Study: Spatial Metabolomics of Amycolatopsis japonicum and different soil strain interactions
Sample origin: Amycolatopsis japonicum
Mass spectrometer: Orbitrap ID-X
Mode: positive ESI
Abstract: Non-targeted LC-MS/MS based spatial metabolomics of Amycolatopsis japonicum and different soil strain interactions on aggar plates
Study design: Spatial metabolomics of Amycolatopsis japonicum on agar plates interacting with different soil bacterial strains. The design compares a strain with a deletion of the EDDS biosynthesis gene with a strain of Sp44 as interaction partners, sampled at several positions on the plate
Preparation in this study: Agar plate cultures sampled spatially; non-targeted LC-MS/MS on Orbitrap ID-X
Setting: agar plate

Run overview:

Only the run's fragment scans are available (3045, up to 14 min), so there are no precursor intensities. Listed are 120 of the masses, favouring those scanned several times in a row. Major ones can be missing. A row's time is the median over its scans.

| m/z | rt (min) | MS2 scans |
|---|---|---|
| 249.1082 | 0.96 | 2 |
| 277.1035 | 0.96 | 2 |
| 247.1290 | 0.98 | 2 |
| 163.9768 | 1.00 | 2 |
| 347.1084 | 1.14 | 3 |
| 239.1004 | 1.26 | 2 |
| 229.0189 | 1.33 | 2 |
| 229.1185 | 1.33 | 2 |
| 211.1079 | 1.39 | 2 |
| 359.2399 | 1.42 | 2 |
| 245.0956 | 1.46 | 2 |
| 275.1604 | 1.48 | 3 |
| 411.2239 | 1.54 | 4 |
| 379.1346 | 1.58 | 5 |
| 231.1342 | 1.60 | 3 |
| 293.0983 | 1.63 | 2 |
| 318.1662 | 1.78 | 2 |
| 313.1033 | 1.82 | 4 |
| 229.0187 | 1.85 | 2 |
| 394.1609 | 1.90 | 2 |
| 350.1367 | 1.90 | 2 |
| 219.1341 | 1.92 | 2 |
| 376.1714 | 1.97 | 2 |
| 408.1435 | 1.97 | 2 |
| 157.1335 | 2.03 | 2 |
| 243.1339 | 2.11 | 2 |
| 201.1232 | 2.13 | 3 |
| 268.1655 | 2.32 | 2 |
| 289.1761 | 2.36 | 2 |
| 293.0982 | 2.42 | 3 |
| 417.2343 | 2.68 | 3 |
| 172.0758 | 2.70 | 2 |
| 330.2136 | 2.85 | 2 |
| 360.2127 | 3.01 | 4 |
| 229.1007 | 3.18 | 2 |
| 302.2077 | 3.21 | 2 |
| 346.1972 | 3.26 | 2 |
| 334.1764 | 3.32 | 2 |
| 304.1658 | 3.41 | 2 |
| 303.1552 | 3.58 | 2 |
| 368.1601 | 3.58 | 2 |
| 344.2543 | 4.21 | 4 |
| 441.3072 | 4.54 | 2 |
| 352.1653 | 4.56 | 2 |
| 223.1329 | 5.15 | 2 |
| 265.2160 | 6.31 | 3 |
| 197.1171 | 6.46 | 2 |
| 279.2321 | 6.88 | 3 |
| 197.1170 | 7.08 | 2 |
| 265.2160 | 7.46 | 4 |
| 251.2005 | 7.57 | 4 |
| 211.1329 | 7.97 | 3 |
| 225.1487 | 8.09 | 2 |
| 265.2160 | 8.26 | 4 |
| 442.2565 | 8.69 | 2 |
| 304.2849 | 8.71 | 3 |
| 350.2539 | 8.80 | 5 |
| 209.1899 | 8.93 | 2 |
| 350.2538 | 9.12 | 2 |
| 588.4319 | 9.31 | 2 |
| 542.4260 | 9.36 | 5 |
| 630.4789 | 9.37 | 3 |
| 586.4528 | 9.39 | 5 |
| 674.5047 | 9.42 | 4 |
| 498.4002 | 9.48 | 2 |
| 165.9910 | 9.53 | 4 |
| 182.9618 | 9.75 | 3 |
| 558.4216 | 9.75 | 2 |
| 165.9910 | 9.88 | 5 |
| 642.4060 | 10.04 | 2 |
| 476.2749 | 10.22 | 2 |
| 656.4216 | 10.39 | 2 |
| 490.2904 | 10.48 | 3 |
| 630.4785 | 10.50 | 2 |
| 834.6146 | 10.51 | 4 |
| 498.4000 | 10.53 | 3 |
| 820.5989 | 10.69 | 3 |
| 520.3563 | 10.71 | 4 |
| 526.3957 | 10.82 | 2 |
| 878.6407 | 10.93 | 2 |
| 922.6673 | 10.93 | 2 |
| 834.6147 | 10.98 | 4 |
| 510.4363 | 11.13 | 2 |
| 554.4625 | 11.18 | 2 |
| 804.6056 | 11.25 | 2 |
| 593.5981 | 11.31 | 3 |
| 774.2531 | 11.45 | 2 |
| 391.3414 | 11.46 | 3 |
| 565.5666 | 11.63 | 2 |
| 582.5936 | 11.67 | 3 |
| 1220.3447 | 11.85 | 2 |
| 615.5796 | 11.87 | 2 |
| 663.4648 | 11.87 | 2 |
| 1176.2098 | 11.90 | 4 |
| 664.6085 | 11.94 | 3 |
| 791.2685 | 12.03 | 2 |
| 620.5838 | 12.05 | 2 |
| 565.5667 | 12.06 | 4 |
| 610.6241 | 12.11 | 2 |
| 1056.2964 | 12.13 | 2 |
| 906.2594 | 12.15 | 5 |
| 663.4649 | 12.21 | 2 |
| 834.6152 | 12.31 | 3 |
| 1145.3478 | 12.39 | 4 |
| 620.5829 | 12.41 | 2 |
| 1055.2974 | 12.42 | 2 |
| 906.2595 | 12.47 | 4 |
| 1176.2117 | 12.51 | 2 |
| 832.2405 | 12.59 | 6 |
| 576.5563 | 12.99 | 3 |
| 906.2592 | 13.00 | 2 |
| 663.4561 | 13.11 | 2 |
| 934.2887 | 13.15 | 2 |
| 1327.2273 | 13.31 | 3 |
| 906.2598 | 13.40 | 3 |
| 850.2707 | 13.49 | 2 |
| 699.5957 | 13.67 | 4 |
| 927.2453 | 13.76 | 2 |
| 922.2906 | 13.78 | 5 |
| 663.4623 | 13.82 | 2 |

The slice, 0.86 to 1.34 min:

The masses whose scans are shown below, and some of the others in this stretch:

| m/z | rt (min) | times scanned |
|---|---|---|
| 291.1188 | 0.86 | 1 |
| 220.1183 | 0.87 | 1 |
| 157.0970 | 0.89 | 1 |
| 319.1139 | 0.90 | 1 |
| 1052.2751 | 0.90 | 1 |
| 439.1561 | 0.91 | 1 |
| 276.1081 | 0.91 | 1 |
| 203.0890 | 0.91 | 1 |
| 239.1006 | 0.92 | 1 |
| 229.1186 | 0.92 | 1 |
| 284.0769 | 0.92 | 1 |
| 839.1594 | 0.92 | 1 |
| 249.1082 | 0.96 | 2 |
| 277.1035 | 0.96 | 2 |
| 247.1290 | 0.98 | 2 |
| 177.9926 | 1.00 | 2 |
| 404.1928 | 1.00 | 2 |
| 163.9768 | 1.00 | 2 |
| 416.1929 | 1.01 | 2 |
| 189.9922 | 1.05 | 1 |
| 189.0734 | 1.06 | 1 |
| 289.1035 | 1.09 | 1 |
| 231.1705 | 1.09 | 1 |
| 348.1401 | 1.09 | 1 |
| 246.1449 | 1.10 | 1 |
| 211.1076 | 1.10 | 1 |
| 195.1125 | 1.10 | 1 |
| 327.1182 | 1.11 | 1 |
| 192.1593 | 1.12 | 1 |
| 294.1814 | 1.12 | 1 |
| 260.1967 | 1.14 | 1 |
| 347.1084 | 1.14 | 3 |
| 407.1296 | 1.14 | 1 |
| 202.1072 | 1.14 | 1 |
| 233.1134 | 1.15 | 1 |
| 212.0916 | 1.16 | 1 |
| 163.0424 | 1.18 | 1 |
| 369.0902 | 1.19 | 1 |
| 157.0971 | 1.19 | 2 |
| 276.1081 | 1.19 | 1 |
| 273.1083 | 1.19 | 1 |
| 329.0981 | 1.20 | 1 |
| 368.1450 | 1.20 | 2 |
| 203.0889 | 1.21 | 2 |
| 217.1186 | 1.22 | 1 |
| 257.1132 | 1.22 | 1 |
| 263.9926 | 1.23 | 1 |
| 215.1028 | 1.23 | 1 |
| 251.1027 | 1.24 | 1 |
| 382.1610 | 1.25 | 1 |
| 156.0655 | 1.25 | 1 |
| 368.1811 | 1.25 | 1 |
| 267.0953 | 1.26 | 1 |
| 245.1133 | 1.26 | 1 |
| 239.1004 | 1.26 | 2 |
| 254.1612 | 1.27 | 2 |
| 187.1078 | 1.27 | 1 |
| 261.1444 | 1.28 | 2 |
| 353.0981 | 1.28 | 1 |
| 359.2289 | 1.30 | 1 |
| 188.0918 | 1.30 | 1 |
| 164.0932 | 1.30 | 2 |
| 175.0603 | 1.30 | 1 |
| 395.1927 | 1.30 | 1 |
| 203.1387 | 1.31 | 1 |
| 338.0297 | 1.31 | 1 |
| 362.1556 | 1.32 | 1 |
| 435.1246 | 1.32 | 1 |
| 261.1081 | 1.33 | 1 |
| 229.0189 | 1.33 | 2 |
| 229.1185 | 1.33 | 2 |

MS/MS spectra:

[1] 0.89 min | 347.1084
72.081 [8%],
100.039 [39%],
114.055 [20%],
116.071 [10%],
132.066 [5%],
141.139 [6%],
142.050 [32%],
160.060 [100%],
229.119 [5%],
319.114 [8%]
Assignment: Ion formula probably C13H19N2O9+. Confidence 0.56.
Fragment ions:
  72.081 C4H10N+
  100.039 C4H6NO2+
  114.055 C5H8NO2+
  116.071 C5H10NO2+
  132.066 C5H10NO3+
  142.050 C6H8NO3+
  160.060 C6H10NO4+
  229.119 C10H17N2O4+
  319.114 C12H19N2O8+ (CO lost)

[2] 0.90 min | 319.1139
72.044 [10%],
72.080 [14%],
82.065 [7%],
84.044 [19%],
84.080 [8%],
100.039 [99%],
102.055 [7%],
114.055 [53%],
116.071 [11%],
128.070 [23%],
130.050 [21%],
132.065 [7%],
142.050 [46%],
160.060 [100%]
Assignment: Composition C12H19N2O8+; not identified further. Confidence 1.00. Likely class: Carboxylic acids and derivatives.
Fragment ions:
  72.044 C3H6NO+
  72.080 C4H10N+
  82.065 C5H8N+
  84.044 C4H6NO+
  84.080 C5H10N+
  100.039 C4H6NO2+
  102.055 C4H8NO2+
  114.055 C5H8NO2+
  116.071 C5H10NO2+
  128.070 C6H10NO2+
  130.050 C5H8NO3+
  132.065 C5H10NO3+
  142.050 C6H8NO3+
  160.060 C6H10NO4+

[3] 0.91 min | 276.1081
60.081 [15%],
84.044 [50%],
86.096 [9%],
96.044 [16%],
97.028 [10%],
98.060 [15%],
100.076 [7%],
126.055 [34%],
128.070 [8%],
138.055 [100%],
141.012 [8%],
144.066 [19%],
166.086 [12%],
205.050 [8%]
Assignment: Composition C11H18NO7+; not identified further. Confidence 0.99.
Fragment ions:
  60.081 C3H10N+
  84.044 C4H6NO+
  86.096 C5H12N+
  96.044 C5H6NO+
  97.028 C5H5O2+
  98.060 C5H8NO+
  100.076 C5H10NO+
  126.055 C6H8NO2+
  128.070 C6H10NO2+
  138.055 C7H8NO2+
  144.066 C6H10NO3+
  166.086 C9H12NO2+
  205.050 C11H9O4+

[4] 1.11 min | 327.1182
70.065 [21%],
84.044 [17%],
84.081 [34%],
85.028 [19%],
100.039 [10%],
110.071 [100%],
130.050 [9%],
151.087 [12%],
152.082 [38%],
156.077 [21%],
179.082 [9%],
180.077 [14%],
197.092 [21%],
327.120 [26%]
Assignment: Precursor loses C6H8O6 to 151.087. Low-mass fragments fit 156.077 C6H10N3O2+, 152.082 C7H10N3O+, 151.087 C8H11N2O+, 130.050 C5H8NO3+, 110.071 C5H8N3+, 100.039 C4H6NO2+, 85.028 C4H5O2+, 84.081 C5H10N+, 84.044 C4H6NO+, 70.065 C4H8N+. Possible markers: 110.071 (histidine immonium), 84.081 (lysine or pipecolate immonium), 84.044 (glutamate or glutamine fragment). Formula: undetermined. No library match.

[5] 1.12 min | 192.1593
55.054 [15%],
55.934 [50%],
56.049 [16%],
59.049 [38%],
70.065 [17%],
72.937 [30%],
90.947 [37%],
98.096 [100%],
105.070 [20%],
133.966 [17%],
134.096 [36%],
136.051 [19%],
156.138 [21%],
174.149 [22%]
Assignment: Tentatively Triisopropanolamine, CC(O)CN(CC(C)O)CC(C)O (C9H21NO3, [M+H]+). Confidence 0.58.
Fragment ions:
  55.054 C4H7+
  56.049 C3H6N+
  59.049 C3H7O+
  70.065 C4H8N+
  98.096 C6H12N+
  105.070 C8H9+
  156.138 C9H18NO+ (2 H2O lost)
  174.149 C9H20NO2+ (H2O lost)
Candidates for C9H21NO3 [M+H]+, with the chance of each:
  Triisopropanolamine, CC(O)CN(CC(C)O)CC(C)O (58%)
  other (42%)

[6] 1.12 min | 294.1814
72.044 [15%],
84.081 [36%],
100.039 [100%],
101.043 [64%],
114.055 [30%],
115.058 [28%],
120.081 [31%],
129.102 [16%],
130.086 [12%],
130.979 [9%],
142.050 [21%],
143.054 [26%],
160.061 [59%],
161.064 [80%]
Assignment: Likely phenylalanyllysine, NCCCCC(NC(=O)C(N)Cc1ccccc1)C(=O)O or a close isomer (C15H23N3O3, [M+H]+). Confidence 0.72. Likely class: Carboxylic acids and derivatives. A better scan would help confirm this.
Fragment ions:
  72.044 C3H6NO+
  84.081 C5H10N+
  100.039 C4H6NO2+
  114.055 C5H8NO2+
  120.081 C8H10N+
  129.102 C6H13N2O+
  130.086 C6H12NO2+
  142.050 C6H8NO3+

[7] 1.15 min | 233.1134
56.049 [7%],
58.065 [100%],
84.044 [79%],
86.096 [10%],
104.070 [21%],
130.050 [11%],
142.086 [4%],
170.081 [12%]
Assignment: Likely gamma-Glutamyl-2-aminobutyric acid, CCC(NC(=O)CCC(N)C(=O)O)C(=O)O (C9H16N2O5, [M+H]+). Confidence 0.83. Likely class: Carboxylic acids and derivatives.
Fragment ions:
  56.049 C3H6N+
  58.065 C3H8N+
  84.044 C4H6NO+
  86.096 C5H12N+
  104.070 C4H10NO2+
  130.050 C5H8NO3+
  142.086 C7H12NO2+ (C2H5NO3 lost)
  170.081 C8H12NO3+ (CH5NO2 lost)
Candidates for C9H16N2O5 [M+H]+, with the chance of each:
  gamma-Glutamyl-2-aminobutyric acid, CCC(NC(=O)CCC(N)C(=O)O)C(=O)O (83%)
  other (17%)

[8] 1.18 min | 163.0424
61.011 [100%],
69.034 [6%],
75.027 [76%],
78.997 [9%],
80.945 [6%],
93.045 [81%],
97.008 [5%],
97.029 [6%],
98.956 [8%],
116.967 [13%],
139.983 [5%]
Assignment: Ion C6H11O3S+, likely [M+H]+ of C6H10O3S; structure open. Confidence 0.72.
Fragment ions:
  61.011 C2H5S+
  69.034 C4H5O+ (C2H6O2S lost)
  75.027 C3H7S+ (C3H4O3 lost)
  97.029 C5H5O2+
Candidates, with the chance of each:
  5-methylsulfanyl-3-oxopentanoic acid, CSCCC(=O)CC(=O)O as [M+H]+ (39%)
  S5-methyl-5-thio-ribose, CSCC1OC(O)C(O)C1O as [M+H-H2O]+ (8%)
  1,2-dihydroxy-5-(methylthio)pent-1-en-3-one, CSCCC(=O)C(O)=CO as [M+H]+ (5%)
  other (48%)

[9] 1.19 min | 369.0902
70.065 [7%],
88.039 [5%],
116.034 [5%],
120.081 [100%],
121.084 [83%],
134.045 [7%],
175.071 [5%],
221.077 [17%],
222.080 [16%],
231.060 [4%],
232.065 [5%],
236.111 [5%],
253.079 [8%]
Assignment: Low-mass fragments fit 120.081 C8H10N+, 116.034 C4H6NO3+, 70.065 C4H8N+. Possible markers: 120.081 (phenylalanine immonium). Formula: undetermined. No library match.

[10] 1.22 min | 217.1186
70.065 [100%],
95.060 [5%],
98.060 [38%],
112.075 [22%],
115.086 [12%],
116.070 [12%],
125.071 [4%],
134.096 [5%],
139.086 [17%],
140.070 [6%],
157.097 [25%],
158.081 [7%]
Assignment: Ion C9H17N2O4+, likely [M+H]+ of C9H16N2O4; structure open. Confidence 0.99. Likely class: Carboxylic acids and derivatives.
Fragment ions:
  70.065 C4H8N+
  95.060 C5H7N2+
  98.060 C5H8NO+
  112.075 C6H10NO+
  115.086 C5H11N2O+
  116.070 C5H10NO2+
  125.071 C6H9N2O+ (C3H8O3 lost)
  139.086 C7H11N2O+ (C2H6O3 lost)
  140.070 C7H10NO2+ (C2H7NO2 lost)
  157.097 C7H13N2O2+ (C2H4O2 lost)
  158.081 C7H12NO3+ (C2H5NO lost)
Candidates for C9H16N2O4 [M+H]+, with the chance of each:
  2,5-Bis(acetylamino)pentanoic acid, CC(=O)NCCCC(NC(C)=O)C(=O)O (36%)
  5-amino-2-(diacetylamino)pentanoic acid, CC(=O)N(C(C)=O)C(CCCN)C(=O)O (3%)
  other (61%)

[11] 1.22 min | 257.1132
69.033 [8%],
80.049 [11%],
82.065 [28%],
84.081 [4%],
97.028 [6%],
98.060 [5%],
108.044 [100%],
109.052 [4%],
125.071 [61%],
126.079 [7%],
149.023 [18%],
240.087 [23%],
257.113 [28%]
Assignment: Composition C11H17N2O5+; not identified further. Confidence 1.00.
Fragment ions:
  69.033 C4H5O+
  80.049 C5H6N+
  82.065 C5H8N+
  84.081 C5H10N+
  97.028 C5H5O2+
  98.060 C5H8NO+
  108.044 C6H6NO+
  125.071 C6H9N2O+
  149.023 C8H5O3+
  240.087 C11H14NO5+ (NH3 lost)
  257.113 precursor

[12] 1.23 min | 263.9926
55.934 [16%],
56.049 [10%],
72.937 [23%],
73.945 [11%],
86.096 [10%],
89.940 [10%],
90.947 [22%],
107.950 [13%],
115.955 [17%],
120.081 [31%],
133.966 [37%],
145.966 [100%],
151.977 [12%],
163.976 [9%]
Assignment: Likely inorganic or metal-containing ion. Confidence 0.80.

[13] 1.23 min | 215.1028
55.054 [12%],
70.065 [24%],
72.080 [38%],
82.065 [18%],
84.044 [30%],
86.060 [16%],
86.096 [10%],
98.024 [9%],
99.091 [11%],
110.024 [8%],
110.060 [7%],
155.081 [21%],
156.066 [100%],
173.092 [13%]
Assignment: Composition C9H15N2O4+; not identified further. Confidence 1.00.
Fragment ions:
  55.054 C4H7+
  70.065 C4H8N+
  72.080 C4H10N+
  82.065 C5H8N+
  84.044 C4H6NO+
  86.060 C4H8NO+
  86.096 C5H12N+
  98.024 C4H4NO2+
  99.091 C5H11N2+
  110.024 C5H4NO2+
  110.060 C6H8NO+
  155.081 C7H11N2O2+ (C2H4O2 lost)
  156.066 C7H10NO3+ (C2H5NO lost)
  173.092 C7H13N2O3+ (C2H2O lost)

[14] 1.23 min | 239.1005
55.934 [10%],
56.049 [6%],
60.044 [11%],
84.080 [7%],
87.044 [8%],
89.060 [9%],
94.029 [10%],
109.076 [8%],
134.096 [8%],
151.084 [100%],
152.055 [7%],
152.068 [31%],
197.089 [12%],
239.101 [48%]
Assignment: Appears at about the same time as scan 10, and together they fit one molecule, C9H16N2O4, as [M+H]+ there and [M+Na]+ here. Likely 2,5-Bis(acetylamino)pentanoic acid, CC(=O)NCCCC(NC(C)=O)C(=O)O (C9H16N2O4, [M+Na]+). Confidence 0.89. Likely class: Carboxylic acids and derivatives.
Fragment ions:
  56.049 C3H6N+
  60.044 C2H6NO+
  84.080 C5H10N+
  87.044 C4H7O2+
  89.060 C4H9O2+
  94.029 C5H4NO+
  109.076 C6H9N2+
  151.084 C6H12N2NaO+ (C3H4O3 lost)
  152.068 C6H11NNaO2+ (C3H5NO2 lost)
  197.089 C7H14N2NaO3+ (C2H2O lost)
  239.101 precursor
Candidates for C9H16N2O4 [M+Na]+, with the chance of each:
  2,5-Bis(acetylamino)pentanoic acid, CC(=O)NCCCC(NC(C)=O)C(=O)O (89%)
  other (11%)

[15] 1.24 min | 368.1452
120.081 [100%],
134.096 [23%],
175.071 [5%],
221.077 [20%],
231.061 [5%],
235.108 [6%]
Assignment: Ion C16H22N3O7+, likely [M+H]+ of C16H21N3O7; structure open. Confidence 0.99. Likely class: Carboxylic acids and derivatives.
Fragment ions:
  120.081 C8H10N+
  134.096 C9H12N+
  175.071 C6H11N2O4+
  221.077 C7H13N2O6+
  231.061 C8H11N2O6+
  235.108 C12H15N2O3+
Candidates for C16H21N3O7 [M+H]+, with the chance of each:
  Phe-Ser-Asp, NC(Cc1ccccc1)C(=O)NC(CO)C(=O)NC(CC(=O)O)C(=O)O (6%)
  NC(Cc1ccccc1)C(=O)NC(CNC(CC(=O)O)C(=O)O)C(=O)O (in silico) (5%)
  other (89%)

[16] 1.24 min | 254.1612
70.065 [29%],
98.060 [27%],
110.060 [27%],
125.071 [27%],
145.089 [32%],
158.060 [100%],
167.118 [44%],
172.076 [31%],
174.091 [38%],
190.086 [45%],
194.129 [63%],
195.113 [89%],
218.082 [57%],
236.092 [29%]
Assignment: Ion C11H20N5O2+, likely [M+H]+ of C11H19N5O2; structure open. Confidence 0.75.
Fragment ions:
  70.065 C4H8N+
  98.060 C5H8NO+
  110.060 C6H8NO+
  125.071 C6H9N2O+
  167.118 C9H15N2O+ (C2H5N3O lost)
  194.129 C10H16N3O+ (CH4N2O lost)
  195.113 C10H15N2O2+ (CH5N3 lost)
Candidates for C11H19N5O2 [M+H]+, with the chance of each:
  Verpacamide A, NC(N)=NCCCC1NC(=O)C2CCCN2C1=O (38%)
  other (62%)

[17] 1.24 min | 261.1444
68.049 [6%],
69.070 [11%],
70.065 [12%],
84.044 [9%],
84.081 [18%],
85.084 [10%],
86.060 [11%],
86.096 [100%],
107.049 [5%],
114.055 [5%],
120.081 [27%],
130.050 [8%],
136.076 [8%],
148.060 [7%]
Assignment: Level 3: C11H20N2O5 | [M+H]+ | Leu-Glu or isomer | CC(C)CC(N)C(=O)NC(CCC(=O)O)C(=O)O. Compound class: Carboxylic acids and derivatives.
Fragment ions:
  69.070 C5H9+
  70.065 C4H8N+
  84.044 C4H6NO+
  84.081 C5H10N+
  86.096 C5H12N+
  107.049 C7H7O+
  130.050 C5H8NO3+
  136.076 C8H10NO+
  148.060 C5H10NO4+

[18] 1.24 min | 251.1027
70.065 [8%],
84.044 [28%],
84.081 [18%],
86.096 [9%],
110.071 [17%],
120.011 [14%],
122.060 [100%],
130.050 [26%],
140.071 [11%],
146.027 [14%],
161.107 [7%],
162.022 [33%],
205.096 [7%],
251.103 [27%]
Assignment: Composition C12H15N2O4+; not identified further. Confidence 1.00. Likely class: Carboxylic acids and derivatives.
Fragment ions:
  70.065 C4H8N+
  84.044 C4H6NO+
  84.081 C5H10N+
  122.060 C7H8NO+
  130.050 C5H8NO3+
  140.071 C7H10NO2+
  161.107 C10H13N2+ (C2H2O4 lost)
  205.096 C11H13N2O2+ (CH2O2 lost)
  251.103 precursor

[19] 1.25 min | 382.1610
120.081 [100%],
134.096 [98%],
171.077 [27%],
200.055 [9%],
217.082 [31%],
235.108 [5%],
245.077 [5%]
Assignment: Ion C17H24N3O7+, likely [M+H]+ of C17H23N3O7; structure open. Confidence 0.99. Likely class: Carboxylic acids and derivatives.
Fragment ions:
  120.081 C8H10N+
  134.096 C9H12N+
  171.077 C7H11N2O3+
  200.055 C8H10NO5+
  217.082 C8H13N2O5+
  235.108 C12H15N2O3+
  245.077 C9H13N2O6+
Candidates for C17H23N3O7 [M+H]+, with the chance of each:
  Phe-Glu-Ser, NC(Cc1ccccc1)C(=O)NC(CCC(=O)O)C(=O)NC(CO)C(=O)O (7%)
  Phe-Ser-Glu, NC(Cc1ccccc1)C(=O)NC(CO)C(=O)NC(CCC(=O)O)C(=O)O (6%)
  NC(Cc1ccccc1)C(=O)NC(CNC(CCC(=O)O)C(=O)O)C(=O)O (in silico) (4%)
  other (83%)

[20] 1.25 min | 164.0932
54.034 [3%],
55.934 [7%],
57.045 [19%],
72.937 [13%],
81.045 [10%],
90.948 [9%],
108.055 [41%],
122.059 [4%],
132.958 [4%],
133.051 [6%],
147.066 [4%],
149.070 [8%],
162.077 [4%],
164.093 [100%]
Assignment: Ion C7H10N5+, likely [M+H]+ of C7H9N5; structure open. Confidence 0.99.
Fragment ions:
  54.034 C3H4N+
  57.045 C2H5N2+
  81.045 C4H5N2+ (C3H5N3 lost)
  108.055 C5H6N3+ (C2H4N2 lost)
  122.059 C5H6N4+•
  133.051 C6H5N4+ (CH5N lost)
  147.066 C7H7N4+ (NH3 lost)
  149.070 C6H7N5+•
  164.093 precursor

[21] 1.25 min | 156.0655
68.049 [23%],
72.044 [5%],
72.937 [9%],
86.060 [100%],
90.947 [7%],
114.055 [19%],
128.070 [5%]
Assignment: Composition C7H10NO3+; not identified further. Confidence 1.00.
Fragment ions:
  68.049 C4H6N+ (C3H4O3 lost)
  72.044 C3H6NO+ (C4H4O2 lost)
  86.060 C4H8NO+ (C3H2O2 lost)
  114.055 C5H8NO2+ (C2H2O lost)
  128.070 C6H10NO2+ (CO lost)

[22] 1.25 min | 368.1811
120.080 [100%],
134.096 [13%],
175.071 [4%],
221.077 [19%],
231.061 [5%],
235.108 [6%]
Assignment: Tentative formulas, best first: C17H26N3O6+ 0.63. The first would be C17H25N3O6 as [M+H]+. Under C17H26N3O6+: fragments: 235.108 C12H15N2O3+, 231.061 C8H11N2O6+, 221.077 C7H13N2O6+, 175.071 C6H11N2O4+, 134.096 C9H12N+, 120.080 C8H10N+. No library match.

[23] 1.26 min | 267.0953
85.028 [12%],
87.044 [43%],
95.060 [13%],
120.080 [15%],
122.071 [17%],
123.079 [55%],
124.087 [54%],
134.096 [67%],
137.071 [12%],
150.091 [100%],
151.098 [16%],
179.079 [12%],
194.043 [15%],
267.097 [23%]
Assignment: Composition C10H16N2NaO5+; not identified further. Confidence 0.92. Likely class: Carboxylic acids and derivatives. This ion alone may not settle the call.
Fragment ions:
  85.028 C4H5O2+
  87.044 C4H7O2+
  95.060 C5H7N2+
  120.080 C8H10N+
  134.096 C9H12N+
  137.071 C7H9N2O+
  150.091 C9H12NO+
  179.079 C7H12N2NaO2+ (C3H4O3 lost)
  267.097 precursor

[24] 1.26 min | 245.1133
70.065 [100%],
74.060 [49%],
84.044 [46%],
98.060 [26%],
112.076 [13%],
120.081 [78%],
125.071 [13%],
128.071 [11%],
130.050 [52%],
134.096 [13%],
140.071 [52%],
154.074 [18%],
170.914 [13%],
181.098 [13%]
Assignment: Composition C10H17N2O5+; not identified further. Confidence 0.93. Likely class: Carboxylic acids and derivatives.
Fragment ions:
  70.065 C4H8N+
  74.060 C3H8NO+
  84.044 C4H6NO+
  98.060 C5H8NO+
  112.076 C6H10NO+
  120.081 C8H10N+
  125.071 C6H9N2O+
  128.071 C6H10NO2+
  130.050 C5H8NO3+
  134.096 C9H12N+
  140.071 C7H10NO2+
  154.074 C7H10N2O2+•
  181.098 C9H13N2O2+ (CH2O2 + H2O lost)

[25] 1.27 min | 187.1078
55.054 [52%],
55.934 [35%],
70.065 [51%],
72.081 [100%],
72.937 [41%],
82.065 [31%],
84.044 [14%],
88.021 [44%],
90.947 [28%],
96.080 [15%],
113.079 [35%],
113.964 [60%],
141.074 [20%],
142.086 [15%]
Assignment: Ion C8H15N2O3+, likely [M+H]+ of C8H14N2O3; structure open. Confidence 0.84. Likely class: Carboxylic acids and derivatives.
Fragment ions:
  55.054 C4H7+
  70.065 C4H8N+
  72.081 C4H10N+
  82.065 C5H8N+
  84.044 C4H6NO+
  96.080 C6H10N+ (C2H5NO3 lost)
  142.086 C7H12NO2+ (CH3NO lost)

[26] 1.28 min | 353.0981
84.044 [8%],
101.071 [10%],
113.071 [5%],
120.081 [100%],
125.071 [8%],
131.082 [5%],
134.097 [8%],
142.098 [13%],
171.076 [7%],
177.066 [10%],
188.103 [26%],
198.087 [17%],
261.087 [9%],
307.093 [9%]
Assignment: Ion formula probably C15H17N2O8+. A better scan would help confirm this. Confidence 0.90.
Fragment ions:
  84.044 C4H6NO+
  101.071 C4H9N2O+
  113.071 C5H9N2O+
  120.081 C8H10N+
  125.071 C6H9N2O+
  131.082 C5H11N2O2+
  134.097 C9H12N+
  171.076 C7H11N2O3+
  177.066 C9H9N2O2+
  261.087 C13H13N2O4+ (C2H4O4 lost)
  307.093 C14H15N2O6+ (CH2O2 lost)

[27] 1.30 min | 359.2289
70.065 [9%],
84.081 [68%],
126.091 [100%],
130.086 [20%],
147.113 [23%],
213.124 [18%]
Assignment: Ion C16H31N4O5+, likely [M+H]+ of C16H30N4O5; structure open. Confidence 0.97.
Fragment ions:
  70.065 C4H8N+
  84.081 C5H10N+
  126.091 C7H12NO+
  130.086 C6H12NO2+
  147.113 C6H15N2O2+
  213.124 C10H17N2O3+
Candidates for C16H30N4O5 [M+H]+, with the chance of each:
  CC(=O)NCCCCC(NC(C)=O)C(=O)NCCCCC(N)C(=O)O (in silico) (15%)
  CC(=O)NCCCCC(NC(C)=O)C(=O)NC(CCCCN)C(=O)O (in silico) (7%)
  other (78%)

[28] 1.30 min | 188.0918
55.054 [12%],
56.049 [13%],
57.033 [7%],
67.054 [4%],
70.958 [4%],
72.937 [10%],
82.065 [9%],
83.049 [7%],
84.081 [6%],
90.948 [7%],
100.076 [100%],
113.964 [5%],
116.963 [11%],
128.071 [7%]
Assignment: Ion C8H14NO4+, likely [M+H]+ of C8H13NO4; structure open. Confidence 0.70.
Fragment ions:
  55.054 C4H7+
  56.049 C3H6N+
  57.033 C3H5O+
  67.054 C5H7+
  82.065 C5H8N+
  83.049 C5H7O+
  84.081 C5H10N+
  100.076 C5H10NO+ (C3H4O3 lost)
  128.071 C6H10NO2+ (C2H4O2 lost)
Candidates for C8H13NO4 [M+H]+, with the chance of each:
  6-acetamido-2-oxohexanoic acid, CC(=O)NCCCCC(=O)C(=O)O (14%)
  2-acetamido-6-oxohexanoic acid, CC(=O)NC(CCCC=O)C(=O)O (5%)
  other (81%)

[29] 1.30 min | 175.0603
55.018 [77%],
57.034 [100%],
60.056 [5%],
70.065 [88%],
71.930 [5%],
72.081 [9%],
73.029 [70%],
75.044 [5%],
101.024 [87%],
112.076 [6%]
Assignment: Low-mass fragments fit 75.044 C3H7O2+, 73.029 C3H5O2+, 70.065 C4H8N+, 57.034 C3H5O+, 55.018 C3H3O+. Possible markers: 70.065 (proline immonium). Formula: undetermined. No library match.

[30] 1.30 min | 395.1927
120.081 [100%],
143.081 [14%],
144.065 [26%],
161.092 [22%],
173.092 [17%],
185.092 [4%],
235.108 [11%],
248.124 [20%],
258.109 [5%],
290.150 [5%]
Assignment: Ion C18H27N4O6+, likely [M+H]+ of C18H26N4O6; structure open. Confidence 0.98. Likely class: Carboxylic acids and derivatives.
Fragment ions:
  120.081 C8H10N+
  143.081 C6H11N2O2+
  144.065 C6H10NO3+
  161.092 C6H13N2O3+
  173.092 C7H13N2O3+
  185.092 C8H13N2O3+
  235.108 C12H15N2O3+
  248.124 C9H18N3O5+
  258.109 C10H16N3O5+
  290.150 C15H20N3O3+

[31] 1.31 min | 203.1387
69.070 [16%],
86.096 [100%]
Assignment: Ion C9H19N2O3+, likely [M+H]+ of C9H18N2O3; structure open. Confidence 0.74. Likely class: Carboxylic acids and derivatives.
Fragment ions:
  69.070 C5H9+
  86.096 C5H12N+
Candidates for C9H18N2O3 [M+H]+, with the chance of each:
  Leu-ala, CC(C)CC(N)C(=O)NC(C)C(=O)O (28%)
  Ala-Ile, CCC(C)C(NC(=O)C(C)N)C(=O)O (8%)
  Ala-Leu, CC(C)CC(NC(=O)C(C)N)C(=O)O (4%)
  H-ile-ala-oh, CCC(C)C(N)C(=O)NC(C)C(=O)O (4%)
  other (56%)

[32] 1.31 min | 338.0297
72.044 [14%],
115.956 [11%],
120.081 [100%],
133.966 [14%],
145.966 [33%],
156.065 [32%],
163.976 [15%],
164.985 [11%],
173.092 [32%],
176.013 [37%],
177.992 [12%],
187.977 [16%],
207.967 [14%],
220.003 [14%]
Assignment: Low-mass fragments fit 156.065 C7H10NO3+, 120.081 C8H10N+, 72.044 C3H6NO+. Possible markers: 120.081 (phenylalanine immonium). Formula: undetermined. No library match.

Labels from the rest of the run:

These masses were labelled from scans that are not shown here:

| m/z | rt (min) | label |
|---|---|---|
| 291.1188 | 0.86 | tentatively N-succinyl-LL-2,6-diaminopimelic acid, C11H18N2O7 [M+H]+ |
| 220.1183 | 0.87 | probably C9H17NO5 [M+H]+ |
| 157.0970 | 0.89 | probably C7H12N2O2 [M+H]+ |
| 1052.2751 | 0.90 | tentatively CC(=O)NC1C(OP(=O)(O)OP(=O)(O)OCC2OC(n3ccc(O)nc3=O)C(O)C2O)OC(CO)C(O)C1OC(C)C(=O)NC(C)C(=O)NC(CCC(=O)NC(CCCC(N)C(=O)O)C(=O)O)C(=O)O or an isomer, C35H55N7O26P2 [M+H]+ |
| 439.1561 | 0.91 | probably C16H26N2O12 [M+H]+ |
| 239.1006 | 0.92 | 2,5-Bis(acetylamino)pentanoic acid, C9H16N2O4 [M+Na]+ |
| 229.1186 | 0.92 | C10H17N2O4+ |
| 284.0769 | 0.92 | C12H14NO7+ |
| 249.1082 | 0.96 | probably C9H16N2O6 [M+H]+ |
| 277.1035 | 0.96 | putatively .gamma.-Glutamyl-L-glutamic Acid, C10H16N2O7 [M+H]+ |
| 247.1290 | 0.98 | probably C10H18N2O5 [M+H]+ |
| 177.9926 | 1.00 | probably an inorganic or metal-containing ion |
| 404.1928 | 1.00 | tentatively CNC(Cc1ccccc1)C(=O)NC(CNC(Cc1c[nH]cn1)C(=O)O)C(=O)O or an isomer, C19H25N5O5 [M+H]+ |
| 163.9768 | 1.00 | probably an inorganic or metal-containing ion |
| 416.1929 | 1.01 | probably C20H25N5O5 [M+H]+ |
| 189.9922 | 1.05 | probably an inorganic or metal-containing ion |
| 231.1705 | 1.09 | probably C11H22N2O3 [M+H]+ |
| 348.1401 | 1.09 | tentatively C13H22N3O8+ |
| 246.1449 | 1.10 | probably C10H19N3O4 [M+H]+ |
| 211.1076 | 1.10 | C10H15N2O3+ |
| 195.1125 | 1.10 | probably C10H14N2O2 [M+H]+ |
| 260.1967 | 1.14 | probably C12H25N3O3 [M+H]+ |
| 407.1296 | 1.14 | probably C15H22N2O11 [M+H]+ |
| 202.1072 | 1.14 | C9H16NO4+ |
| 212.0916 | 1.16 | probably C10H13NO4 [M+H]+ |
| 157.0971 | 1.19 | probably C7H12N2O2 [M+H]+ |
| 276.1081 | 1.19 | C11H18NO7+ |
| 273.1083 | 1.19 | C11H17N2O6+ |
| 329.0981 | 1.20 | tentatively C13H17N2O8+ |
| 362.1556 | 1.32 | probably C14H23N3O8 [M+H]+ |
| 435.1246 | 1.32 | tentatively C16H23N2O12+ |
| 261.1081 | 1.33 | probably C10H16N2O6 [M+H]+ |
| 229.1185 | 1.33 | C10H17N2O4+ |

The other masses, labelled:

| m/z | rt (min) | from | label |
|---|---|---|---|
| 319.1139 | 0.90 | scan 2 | C12H19N2O8+ |
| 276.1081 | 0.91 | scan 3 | C11H18NO7+ |
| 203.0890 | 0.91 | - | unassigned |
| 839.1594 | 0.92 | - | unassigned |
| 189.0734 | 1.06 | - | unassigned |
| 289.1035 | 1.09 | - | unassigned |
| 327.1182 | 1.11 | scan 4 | unassigned |
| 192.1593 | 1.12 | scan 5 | tentatively Triisopropanolamine, C9H21NO3 [M+H]+, usually a lab contaminant |
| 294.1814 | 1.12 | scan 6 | likely phenylalanyllysine or an isomer, C15H23N3O3 [M+H]+ |
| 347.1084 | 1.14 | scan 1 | tentatively C13H19N2O9+ |
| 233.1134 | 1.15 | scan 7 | likely gamma-Glutamyl-2-aminobutyric acid, C9H16N2O5 [M+H]+ |
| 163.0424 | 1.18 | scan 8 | probably C6H10O3S [M+H]+ |
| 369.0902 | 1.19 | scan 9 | unassigned |
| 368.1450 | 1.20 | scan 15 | probably C16H21N3O7 [M+H]+ |
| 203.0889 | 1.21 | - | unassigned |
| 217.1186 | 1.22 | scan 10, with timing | probably [M+H]+ of the molecule that gives 239.1004 (likely 2,5-Bis(acetylamino)pentanoic acid) |
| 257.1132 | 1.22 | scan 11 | C11H17N2O5+ |
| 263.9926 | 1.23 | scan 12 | probably an inorganic or metal-containing ion |
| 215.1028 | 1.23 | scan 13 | C9H15N2O4+ |
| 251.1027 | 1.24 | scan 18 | C12H15N2O4+ |
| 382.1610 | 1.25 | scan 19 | probably C17H23N3O7 [M+H]+ |
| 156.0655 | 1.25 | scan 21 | C7H10NO3+ |
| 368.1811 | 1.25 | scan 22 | unassigned |
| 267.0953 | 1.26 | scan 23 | probably C10H16N2NaO5+ |
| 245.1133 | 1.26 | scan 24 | C10H17N2O5+ |
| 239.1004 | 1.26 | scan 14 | likely 2,5-Bis(acetylamino)pentanoic acid, C9H16N2O4 [M+Na]+ |
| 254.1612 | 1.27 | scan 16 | probably C11H19N5O2 [M+H]+ |
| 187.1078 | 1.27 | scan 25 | probably C8H14N2O3 [M+H]+ |
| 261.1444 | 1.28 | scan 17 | tentatively Leu-Glu or an isomer, C11H20N2O5 [M+H]+ |
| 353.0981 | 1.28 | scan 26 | tentatively C15H17N2O8+ |
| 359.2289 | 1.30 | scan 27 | probably C16H30N4O5 [M+H]+ |
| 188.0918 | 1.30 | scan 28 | probably C8H13NO4 [M+H]+ |
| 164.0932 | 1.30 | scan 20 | probably C7H9N5 [M+H]+ |
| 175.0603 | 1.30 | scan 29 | unassigned |
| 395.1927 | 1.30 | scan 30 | probably C18H26N4O6 [M+H]+ |
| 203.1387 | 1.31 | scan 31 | probably C9H18N2O3 [M+H]+ |
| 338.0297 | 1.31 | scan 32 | unassigned |
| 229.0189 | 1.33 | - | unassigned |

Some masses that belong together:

- At 1.26 min, 2 masses probably come from one molecule, likely 2,5-Bis(acetylamino)pentanoic acid (C9H16N2O4): 239.1004 [M+Na]+ and 217.1186 [M+H]+.